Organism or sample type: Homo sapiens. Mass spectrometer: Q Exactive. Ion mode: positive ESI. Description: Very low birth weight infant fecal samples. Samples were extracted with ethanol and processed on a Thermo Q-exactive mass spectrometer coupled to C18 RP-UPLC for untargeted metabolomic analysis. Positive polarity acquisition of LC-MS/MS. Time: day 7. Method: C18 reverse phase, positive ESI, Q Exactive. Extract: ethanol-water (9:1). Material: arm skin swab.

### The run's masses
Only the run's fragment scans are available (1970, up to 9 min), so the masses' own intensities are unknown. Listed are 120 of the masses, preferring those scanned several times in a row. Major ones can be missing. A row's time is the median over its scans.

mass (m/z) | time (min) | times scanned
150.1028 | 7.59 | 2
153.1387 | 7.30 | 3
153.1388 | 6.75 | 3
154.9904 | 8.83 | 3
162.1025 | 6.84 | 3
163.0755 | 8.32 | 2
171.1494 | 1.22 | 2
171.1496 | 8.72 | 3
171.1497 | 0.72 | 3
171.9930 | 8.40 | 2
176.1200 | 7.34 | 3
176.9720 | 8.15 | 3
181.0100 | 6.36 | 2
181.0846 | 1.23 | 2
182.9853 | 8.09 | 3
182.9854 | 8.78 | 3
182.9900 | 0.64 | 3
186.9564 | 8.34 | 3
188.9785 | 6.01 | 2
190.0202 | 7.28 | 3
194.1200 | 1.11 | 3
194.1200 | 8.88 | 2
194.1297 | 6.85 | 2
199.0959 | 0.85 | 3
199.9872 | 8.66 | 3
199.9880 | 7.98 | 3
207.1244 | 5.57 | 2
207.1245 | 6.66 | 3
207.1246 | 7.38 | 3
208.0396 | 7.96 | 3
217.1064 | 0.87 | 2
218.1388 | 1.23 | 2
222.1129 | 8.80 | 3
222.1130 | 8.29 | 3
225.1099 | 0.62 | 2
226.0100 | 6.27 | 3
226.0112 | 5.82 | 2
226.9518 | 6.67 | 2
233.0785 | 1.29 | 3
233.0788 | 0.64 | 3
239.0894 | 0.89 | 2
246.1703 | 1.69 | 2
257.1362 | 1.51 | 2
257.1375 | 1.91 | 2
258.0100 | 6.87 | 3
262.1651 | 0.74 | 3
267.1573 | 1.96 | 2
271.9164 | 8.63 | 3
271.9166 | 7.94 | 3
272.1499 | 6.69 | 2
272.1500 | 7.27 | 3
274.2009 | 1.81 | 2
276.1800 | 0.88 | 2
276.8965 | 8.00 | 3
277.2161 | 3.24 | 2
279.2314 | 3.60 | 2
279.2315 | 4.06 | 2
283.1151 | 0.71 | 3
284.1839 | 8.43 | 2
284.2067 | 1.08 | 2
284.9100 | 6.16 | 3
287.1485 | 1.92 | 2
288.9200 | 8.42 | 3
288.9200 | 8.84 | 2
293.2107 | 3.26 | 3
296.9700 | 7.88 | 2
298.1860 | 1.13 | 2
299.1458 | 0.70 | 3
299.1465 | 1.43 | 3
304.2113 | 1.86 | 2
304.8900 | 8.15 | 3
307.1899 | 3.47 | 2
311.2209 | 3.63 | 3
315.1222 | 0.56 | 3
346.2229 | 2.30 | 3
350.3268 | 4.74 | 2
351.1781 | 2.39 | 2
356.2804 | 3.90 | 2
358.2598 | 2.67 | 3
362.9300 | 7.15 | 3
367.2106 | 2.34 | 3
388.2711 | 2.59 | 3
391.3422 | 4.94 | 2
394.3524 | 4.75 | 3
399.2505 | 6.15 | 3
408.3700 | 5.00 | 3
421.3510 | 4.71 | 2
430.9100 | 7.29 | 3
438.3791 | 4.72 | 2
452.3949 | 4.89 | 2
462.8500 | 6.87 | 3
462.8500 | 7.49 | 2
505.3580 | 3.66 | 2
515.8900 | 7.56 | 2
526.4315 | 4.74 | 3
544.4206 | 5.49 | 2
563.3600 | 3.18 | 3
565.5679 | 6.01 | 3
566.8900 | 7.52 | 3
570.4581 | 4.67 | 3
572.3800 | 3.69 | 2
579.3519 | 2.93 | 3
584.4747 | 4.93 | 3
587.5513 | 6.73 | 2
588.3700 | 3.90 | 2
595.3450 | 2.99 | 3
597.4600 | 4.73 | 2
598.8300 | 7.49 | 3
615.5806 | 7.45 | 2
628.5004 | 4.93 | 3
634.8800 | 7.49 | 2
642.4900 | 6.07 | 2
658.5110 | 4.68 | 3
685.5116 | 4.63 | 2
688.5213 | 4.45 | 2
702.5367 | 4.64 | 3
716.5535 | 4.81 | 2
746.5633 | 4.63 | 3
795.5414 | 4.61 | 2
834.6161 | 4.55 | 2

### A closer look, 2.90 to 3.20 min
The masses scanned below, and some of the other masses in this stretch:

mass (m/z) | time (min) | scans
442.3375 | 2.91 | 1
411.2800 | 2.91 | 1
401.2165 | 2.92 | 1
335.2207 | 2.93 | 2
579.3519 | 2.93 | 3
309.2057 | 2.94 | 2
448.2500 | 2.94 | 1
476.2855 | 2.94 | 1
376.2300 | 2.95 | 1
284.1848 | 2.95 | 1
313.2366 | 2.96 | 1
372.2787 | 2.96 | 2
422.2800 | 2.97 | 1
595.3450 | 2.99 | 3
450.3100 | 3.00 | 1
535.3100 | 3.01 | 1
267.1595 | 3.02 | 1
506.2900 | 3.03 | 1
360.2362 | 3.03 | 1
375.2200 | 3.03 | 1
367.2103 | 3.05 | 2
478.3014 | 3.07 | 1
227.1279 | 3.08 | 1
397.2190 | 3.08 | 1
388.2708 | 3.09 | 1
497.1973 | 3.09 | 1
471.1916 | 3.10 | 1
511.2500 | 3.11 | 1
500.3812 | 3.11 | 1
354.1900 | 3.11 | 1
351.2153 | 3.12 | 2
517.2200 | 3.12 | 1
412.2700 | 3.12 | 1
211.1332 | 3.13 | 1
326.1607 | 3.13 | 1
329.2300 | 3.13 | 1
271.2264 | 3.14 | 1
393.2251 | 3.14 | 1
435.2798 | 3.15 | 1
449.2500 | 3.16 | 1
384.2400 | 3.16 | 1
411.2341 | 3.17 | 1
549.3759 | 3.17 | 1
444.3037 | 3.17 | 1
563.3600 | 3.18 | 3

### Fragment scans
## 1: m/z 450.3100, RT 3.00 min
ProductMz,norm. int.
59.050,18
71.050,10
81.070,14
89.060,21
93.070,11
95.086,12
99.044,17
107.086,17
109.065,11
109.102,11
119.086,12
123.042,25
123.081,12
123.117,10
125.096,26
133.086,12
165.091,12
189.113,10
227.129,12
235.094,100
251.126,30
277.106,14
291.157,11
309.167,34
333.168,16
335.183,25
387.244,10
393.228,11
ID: Small ions: 123.117 C9H15+, 119.086 C9H11+, 109.102 C8H13+, 107.086 C8H11+, 95.086 C7H11+, 93.070 C7H9+, 89.060 C4H9O2+, 81.070 C6H9+, 59.050 C3H7O+.

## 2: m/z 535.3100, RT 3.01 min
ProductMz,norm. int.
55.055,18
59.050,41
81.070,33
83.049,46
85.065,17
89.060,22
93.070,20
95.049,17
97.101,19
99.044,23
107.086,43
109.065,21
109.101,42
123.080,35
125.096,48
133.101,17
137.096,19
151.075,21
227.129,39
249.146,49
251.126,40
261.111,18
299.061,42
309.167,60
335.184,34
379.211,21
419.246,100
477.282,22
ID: Small ions: 133.101 C10H13+, 109.101 C8H13+, 107.086 C8H11+, 97.101 C7H13+, 93.070 C7H9+, 89.060 C4H9O2+, 81.070 C6H9+, 59.050 C3H7O+, 55.055 C4H7+.

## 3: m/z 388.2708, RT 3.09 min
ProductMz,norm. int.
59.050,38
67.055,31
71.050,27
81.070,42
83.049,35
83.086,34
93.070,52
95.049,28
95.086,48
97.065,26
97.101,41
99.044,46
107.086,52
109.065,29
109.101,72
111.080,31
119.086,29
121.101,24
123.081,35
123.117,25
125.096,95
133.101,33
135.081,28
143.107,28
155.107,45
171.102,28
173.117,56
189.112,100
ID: Tentative composition C20H38NO6+. (p = 0.77).
Peaks:
  59.050 C3H7O+
  67.055 C5H7+
  71.050 C4H7O+
  81.070 C6H9+
  83.049 C5H7O+
  83.086 C6H11+
  93.070 C7H9+
  95.049 C6H7O+
  95.086 C7H11+
  97.065 C6H9O+
  97.101 C7H13+
  99.044 C5H7O2+
  107.086 C8H11+
  109.065 C7H9O+
  109.101 C8H13+
  111.080 C7H11O+
  119.086 C9H11+
  121.101 C9H13+
  123.081 C8H11O+
  123.117 C9H15+
  125.096 C8H13O+
  133.101 C10H13+
  135.081 C9H11O+
  143.107 C8H15O2+
  155.107 C9H15O2+
  171.102 C9H15O3+
  173.117 C9H17O3+
  189.112 C9H17O4+

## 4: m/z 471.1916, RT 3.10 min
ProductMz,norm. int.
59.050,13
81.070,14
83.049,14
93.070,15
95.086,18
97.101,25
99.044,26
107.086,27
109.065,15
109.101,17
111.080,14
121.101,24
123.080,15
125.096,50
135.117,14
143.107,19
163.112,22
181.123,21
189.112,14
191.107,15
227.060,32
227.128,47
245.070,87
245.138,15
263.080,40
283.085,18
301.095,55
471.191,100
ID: Small ions: 135.117 C10H15+, 121.101 C9H13+, 109.101 C8H13+, 107.086 C8H11+, 97.101 C7H13+, 95.086 C7H11+, 93.070 C7H9+, 81.070 C6H9+, 59.050 C3H7O+.

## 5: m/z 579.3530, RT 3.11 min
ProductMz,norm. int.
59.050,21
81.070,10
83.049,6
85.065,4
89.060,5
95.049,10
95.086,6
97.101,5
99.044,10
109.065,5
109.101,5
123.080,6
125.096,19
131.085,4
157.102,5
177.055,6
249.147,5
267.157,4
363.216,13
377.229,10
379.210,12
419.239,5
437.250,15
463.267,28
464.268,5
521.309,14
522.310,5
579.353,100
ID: Small ions: 157.102 C12H13+, 131.085 C10H11+, 109.101 C8H13+, 97.101 C7H13+, 95.086 C7H11+, 89.060 C4H9O2+, 81.070 C6H9+, 59.050 C3H7O+.

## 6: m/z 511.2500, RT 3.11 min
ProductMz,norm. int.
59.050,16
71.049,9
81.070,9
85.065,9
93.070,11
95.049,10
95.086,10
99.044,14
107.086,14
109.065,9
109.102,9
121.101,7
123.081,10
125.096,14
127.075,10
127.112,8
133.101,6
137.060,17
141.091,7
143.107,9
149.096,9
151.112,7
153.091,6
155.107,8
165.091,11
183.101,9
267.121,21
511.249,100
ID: Tentative composition C24H40NaO10+. (p = 0.88).
Peaks:
  59.050 C3H7O+
  71.049 C4H7O+
  81.070 C6H9+
  85.065 C5H9O+
  93.070 C7H9+
  95.049 C6H7O+
  95.086 C7H11+
  99.044 C5H7O2+
  107.086 C8H11+
  109.065 C7H9O+
  109.102 C8H13+
  121.101 C9H13+
  123.081 C8H11O+
  125.096 C8H13O+
  127.075 C7H11O2+
  127.112 C8H15O+
  133.101 C10H13+
  137.060 C8H9O2+
  141.091 C8H13O2+
  143.107 C8H15O2+
  149.096 C10H13O+
  151.112 C10H15O+
  153.091 C9H13O2+
  155.107 C9H15O2+
  165.091 C10H13O2+
  183.101 C10H15O3+
  511.249 C24H40NaO10+ (precursor)

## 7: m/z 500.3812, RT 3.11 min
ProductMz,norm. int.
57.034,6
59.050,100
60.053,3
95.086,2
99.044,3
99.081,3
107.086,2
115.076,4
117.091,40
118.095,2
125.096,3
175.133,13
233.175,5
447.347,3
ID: Likely PPG (8), CC(O)COC(C)COC(C)COC(C)COC(C)COC(C)COC(C)COC(C)CO (C24H50O9, [M+NH4]+). (p = 0.71). Class: Organooxygen compounds.
Structure candidates for C24H50O9 [M+NH4]+, most likely first:
  PPG (8), CC(O)COC(C)COC(C)COC(C)COC(C)COC(C)COC(C)COC(C)CO: 71%
  CC(O)COC(C)COC(C)COC(C)COCC(C)OCC(C)OCC(C)OCC(C)O: 6%
  none of these: 23%
Peaks:
  57.034 C3H5O+
  59.050 C3H7O+
  115.076 C6H11O2+
  117.091 C6H13O2+
  175.133 C9H19O3+
  233.175 C12H25O4+

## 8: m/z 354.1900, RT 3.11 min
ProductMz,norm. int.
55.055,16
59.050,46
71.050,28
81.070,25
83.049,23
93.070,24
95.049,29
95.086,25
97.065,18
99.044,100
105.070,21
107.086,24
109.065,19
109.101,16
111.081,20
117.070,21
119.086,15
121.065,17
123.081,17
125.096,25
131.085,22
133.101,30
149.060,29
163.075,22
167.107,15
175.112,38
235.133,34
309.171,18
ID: Ranked ion formulas (unconfirmed): C18H28NO6+ 0.57. If C18H28NO6+: assigned product ions: 309.171 C17H25O5+, 235.133 C14H19O3+, 175.112 C12H15O+, 167.107 C10H15O2+, 163.075 C10H11O2+, 149.060 C9H9O2+, 133.101 C10H13+, 131.085 C10H11+, 125.096 C8H13O+, 123.081 C8H11O+, 121.065 C8H9O+, 119.086 C9H11+, 117.070 C9H9+, 111.081 C7H11O+, 109.101 C8H13+, 109.065 C7H9O+, 107.086 C8H11+, 105.070 C8H9+, 99.044 C5H7O2+, 97.065 C6H9O+, 95.086 C7H11+, 95.049 C6H7O+, 93.070 C7H9+, 83.049 C5H7O+, 81.070 C6H9+, 71.050 C4H7O+, 59.050 C3H7O+, 55.055 C4H7+.

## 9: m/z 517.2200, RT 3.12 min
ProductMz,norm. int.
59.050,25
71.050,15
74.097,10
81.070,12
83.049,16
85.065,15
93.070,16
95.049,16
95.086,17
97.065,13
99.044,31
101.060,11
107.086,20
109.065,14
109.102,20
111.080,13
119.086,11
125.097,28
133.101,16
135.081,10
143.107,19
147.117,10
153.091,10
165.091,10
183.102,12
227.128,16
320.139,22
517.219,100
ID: Small ions: 147.117 C11H15+, 133.101 C10H13+, 119.086 C9H11+, 109.102 C8H13+, 107.086 C8H11+, 95.086 C7H11+, 93.070 C7H9+, 81.070 C6H9+, 74.097 C4H12N+, 59.050 C3H7O+.

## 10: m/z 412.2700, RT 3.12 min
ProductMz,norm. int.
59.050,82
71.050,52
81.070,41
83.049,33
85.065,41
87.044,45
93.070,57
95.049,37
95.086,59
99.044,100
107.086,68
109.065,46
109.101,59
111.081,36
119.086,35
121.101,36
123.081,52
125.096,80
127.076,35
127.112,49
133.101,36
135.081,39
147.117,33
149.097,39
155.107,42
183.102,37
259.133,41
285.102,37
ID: Small ions: 147.117 C11H15+, 133.101 C10H13+, 121.101 C9H13+, 119.086 C9H11+, 109.101 C8H13+, 107.086 C8H11+, 95.086 C7H11+, 93.070 C7H9+, 87.044 C4H7O2+, 81.070 C6H9+, 59.050 C3H7O+. Ranked ion formulas (unconfirmed): C22H38NO6+ 0.45.

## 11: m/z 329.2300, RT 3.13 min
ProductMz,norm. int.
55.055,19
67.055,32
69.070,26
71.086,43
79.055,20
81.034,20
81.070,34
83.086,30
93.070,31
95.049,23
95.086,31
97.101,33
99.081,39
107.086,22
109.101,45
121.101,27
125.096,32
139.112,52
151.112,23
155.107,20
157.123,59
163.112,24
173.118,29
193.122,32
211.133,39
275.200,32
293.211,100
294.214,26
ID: C18H33O5+; most likely C18H32O5 as [M+H]+. No structure assigned. (p = 0.83).
Peaks:
  55.055 C4H7+
  67.055 C5H7+
  69.070 C5H9+
  71.086 C5H11+
  79.055 C6H7+
  81.034 C5H5O+
  81.070 C6H9+
  83.086 C6H11+
  93.070 C7H9+
  95.049 C6H7O+
  95.086 C7H11+
  97.101 C7H13+
  99.081 C6H11O+
  107.086 C8H11+
  109.101 C8H13+
  121.101 C9H13+
  125.096 C8H13O+
  139.112 C9H15O+
  151.112 C10H15O+
  155.107 C9H15O2+
  157.123 C9H17O2+
  163.112 C11H15O+
  173.118 C9H17O3+
  211.133 C12H19O3+
  275.200 C18H27O2+ (3 H2O lost)
  293.211 C18H29O3+ (2 H2O lost)

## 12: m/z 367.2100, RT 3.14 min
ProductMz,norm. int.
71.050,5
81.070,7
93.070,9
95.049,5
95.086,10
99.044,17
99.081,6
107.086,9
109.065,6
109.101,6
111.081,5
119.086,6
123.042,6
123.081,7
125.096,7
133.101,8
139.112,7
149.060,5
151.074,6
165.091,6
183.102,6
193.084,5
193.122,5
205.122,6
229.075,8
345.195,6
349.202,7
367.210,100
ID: C20H31O6+; most likely C20H30O6 as [M+H]+. No structure assigned. This scan alone may not settle the call. (p = 0.77).
Peaks:
  71.050 C4H7O+
  81.070 C6H9+
  93.070 C7H9+
  95.049 C6H7O+
  95.086 C7H11+
  99.044 C5H7O2+
  99.081 C6H11O+
  107.086 C8H11+
  109.065 C7H9O+
  109.101 C8H13+
  111.081 C7H11O+
  119.086 C9H11+
  123.081 C8H11O+
  125.096 C8H13O+
  133.101 C10H13+
  139.112 C9H15O+
  149.060 C9H9O2+
  151.074 C9H11O2+
  165.091 C10H13O2+
  183.102 C10H15O3+
  193.122 C12H17O2+
  205.122 C13H17O2+
  349.202 C20H29O5+ (H2O lost)
  367.210 C20H31O6+ (precursor)

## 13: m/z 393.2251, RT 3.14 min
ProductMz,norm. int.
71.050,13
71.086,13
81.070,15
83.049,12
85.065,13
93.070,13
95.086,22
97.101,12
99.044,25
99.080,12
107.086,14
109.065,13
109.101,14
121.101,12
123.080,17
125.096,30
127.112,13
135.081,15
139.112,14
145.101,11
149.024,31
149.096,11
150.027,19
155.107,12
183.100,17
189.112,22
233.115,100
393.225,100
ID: C20H34NaO6+; most likely C20H34O6 as [M+Na]+. No structure assigned. This scan alone may not settle the call. (p = 0.71).
Peaks:
  71.050 C4H7O+
  71.086 C5H11+
  81.070 C6H9+
  83.049 C5H7O+
  85.065 C5H9O+
  93.070 C7H9+
  95.086 C7H11+
  97.101 C7H13+
  99.044 C5H7O2+
  99.080 C6H11O+
  107.086 C8H11+
  109.065 C7H9O+
  109.101 C8H13+
  121.101 C9H13+
  123.080 C8H11O+
  125.096 C8H13O+
  127.112 C8H15O+
  135.081 C9H11O+
  139.112 C9H15O+
  145.101 C11H13+
  149.024 C8H5O3+
  149.096 C10H13O+
  155.107 C9H15O2+
  183.100 C8H16NaO3+
  189.112 C9H17O4+
  233.115 C12H18NaO3+
  393.225 C20H34NaO6+ (precursor)

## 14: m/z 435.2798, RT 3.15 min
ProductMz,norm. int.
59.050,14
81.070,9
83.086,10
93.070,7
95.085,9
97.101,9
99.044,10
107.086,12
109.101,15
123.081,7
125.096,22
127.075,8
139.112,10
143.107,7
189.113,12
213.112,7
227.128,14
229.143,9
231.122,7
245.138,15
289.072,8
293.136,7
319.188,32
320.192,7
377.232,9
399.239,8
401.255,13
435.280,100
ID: Small ions: 109.101 C8H13+, 107.086 C8H11+, 97.101 C7H13+, 95.085 C7H11+, 93.070 C7H9+, 83.086 C6H11+, 81.070 C6H9+, 59.050 C3H7O+.

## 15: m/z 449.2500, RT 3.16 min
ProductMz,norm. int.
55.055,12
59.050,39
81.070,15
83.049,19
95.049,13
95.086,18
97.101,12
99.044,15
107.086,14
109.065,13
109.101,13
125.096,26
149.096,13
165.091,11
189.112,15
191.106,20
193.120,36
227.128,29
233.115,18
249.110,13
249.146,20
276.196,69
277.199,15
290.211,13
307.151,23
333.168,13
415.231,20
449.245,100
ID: Small ions: 109.101 C8H13+, 107.086 C8H11+, 97.101 C7H13+, 95.086 C7H11+, 81.070 C6H9+, 59.050 C3H7O+, 55.055 C4H7+.

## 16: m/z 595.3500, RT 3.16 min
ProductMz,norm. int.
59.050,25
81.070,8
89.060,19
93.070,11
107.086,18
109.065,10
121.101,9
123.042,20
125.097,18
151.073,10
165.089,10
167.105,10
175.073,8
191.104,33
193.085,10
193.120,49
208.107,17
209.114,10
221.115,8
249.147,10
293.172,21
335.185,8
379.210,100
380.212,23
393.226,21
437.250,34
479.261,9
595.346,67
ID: C30H52NaO10+; most likely C30H52O10 as [M+Na]+. No structure assigned. (p = 0.76).
Peaks:
  59.050 C3H7O+
  81.070 C6H9+
  89.060 C4H9O2+
  93.070 C7H9+
  107.086 C8H11+
  109.065 C7H9O+
  121.101 C9H13+
  123.042 C5H8NaO2+
  125.097 C8H13O+
  151.073 C7H12NaO2+
  165.089 C8H14NaO2+
  167.105 C8H16NaO2+
  175.073 C9H12NaO2+
  191.104 C10H16NaO2+
  193.120 C10H18NaO2+
  209.114 C10H18NaO3+
  221.115 C11H18NaO3+
  293.172 C15H26NaO4+
  437.250 C22H38NaO7+
  479.261 C24H40NaO8+
  595.346 C30H52NaO10+ (precursor)

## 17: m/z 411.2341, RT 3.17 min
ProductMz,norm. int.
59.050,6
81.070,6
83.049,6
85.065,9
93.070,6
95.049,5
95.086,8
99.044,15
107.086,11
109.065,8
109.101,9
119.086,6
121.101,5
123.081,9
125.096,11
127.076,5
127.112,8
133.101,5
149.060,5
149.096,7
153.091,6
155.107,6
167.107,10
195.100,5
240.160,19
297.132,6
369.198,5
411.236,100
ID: Tentative composition C22H35O7+. This scan alone may not settle the call. (p = 0.85).
Peaks:
  59.050 C3H7O+
  81.070 C6H9+
  83.049 C5H7O+
  85.065 C5H9O+
  93.070 C7H9+
  95.049 C6H7O+
  95.086 C7H11+
  99.044 C5H7O2+
  107.086 C8H11+
  109.065 C7H9O+
  109.101 C8H13+
  119.086 C9H11+
  121.101 C9H13+
  123.081 C8H11O+
  125.096 C8H13O+
  127.076 C7H11O2+
  127.112 C8H15O+
  133.101 C10H13+
  149.060 C9H9O2+
  149.096 C10H13O+
  153.091 C9H13O2+
  155.107 C9H15O2+
  167.107 C10H15O2+
  297.132 C15H21O6+
  411.236 C22H35O7+ (precursor)

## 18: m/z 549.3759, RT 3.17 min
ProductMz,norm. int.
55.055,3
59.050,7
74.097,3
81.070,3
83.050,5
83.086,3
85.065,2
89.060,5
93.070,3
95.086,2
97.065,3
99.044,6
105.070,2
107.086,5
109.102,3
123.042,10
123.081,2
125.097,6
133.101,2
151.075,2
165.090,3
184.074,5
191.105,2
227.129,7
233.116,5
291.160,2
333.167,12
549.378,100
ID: Small ions: 133.101 C10H13+, 109.102 C8H13+, 107.086 C8H11+, 105.070 C8H9+, 95.086 C7H11+, 93.070 C7H9+, 89.060 C4H9O2+, 83.086 C6H11+, 81.070 C6H9+, 74.097 C4H12N+, 59.050 C3H7O+, 55.055 C4H7+.

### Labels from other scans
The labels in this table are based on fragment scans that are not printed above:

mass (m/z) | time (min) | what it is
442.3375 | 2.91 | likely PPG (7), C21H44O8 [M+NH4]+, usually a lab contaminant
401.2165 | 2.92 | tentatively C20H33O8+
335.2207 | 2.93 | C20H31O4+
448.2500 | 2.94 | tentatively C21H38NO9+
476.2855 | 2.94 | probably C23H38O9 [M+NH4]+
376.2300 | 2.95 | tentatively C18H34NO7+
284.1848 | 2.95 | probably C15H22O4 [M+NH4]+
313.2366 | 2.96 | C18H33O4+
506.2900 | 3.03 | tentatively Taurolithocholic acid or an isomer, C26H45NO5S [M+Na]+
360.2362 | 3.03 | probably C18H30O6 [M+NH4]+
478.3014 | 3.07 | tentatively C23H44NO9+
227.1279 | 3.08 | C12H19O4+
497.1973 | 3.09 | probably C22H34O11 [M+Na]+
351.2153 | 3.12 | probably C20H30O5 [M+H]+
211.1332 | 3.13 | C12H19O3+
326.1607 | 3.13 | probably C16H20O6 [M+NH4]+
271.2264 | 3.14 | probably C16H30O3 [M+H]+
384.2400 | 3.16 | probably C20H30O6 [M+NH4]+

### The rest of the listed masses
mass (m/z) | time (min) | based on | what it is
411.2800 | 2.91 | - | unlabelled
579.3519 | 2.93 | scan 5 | unlabelled
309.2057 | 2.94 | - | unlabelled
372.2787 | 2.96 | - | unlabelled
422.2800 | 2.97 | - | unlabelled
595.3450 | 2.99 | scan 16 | probably C30H52O10 [M+Na]+
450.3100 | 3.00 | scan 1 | unlabelled
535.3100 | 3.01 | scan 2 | unlabelled
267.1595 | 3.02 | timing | probably [M+H]+ of the molecule that gives 284.1848 (C15H22O4)
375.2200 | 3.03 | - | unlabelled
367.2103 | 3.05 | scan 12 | probably C20H30O6 [M+H]+
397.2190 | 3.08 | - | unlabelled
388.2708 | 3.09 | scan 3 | tentatively C20H38NO6+
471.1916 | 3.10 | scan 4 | unlabelled
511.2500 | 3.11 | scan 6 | tentatively C24H40NaO10+
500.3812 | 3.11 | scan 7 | likely PPG (8), C24H50O9 [M+NH4]+, usually a lab contaminant
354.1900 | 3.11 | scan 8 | unlabelled
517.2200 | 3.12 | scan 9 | unlabelled
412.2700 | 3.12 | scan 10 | unlabelled
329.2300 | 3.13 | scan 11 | probably C18H32O5 [M+H]+
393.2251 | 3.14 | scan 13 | probably C20H34O6 [M+Na]+
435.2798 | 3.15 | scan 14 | unlabelled
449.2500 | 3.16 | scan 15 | unlabelled
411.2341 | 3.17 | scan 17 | tentatively C22H35O7+
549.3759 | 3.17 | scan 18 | unlabelled
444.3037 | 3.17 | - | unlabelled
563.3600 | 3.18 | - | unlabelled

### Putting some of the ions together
- At 2.95 min, 2 masses probably come from one molecule, C15H22O4: 284.1848 [M+NH4]+ and 267.1595 [M+H]+.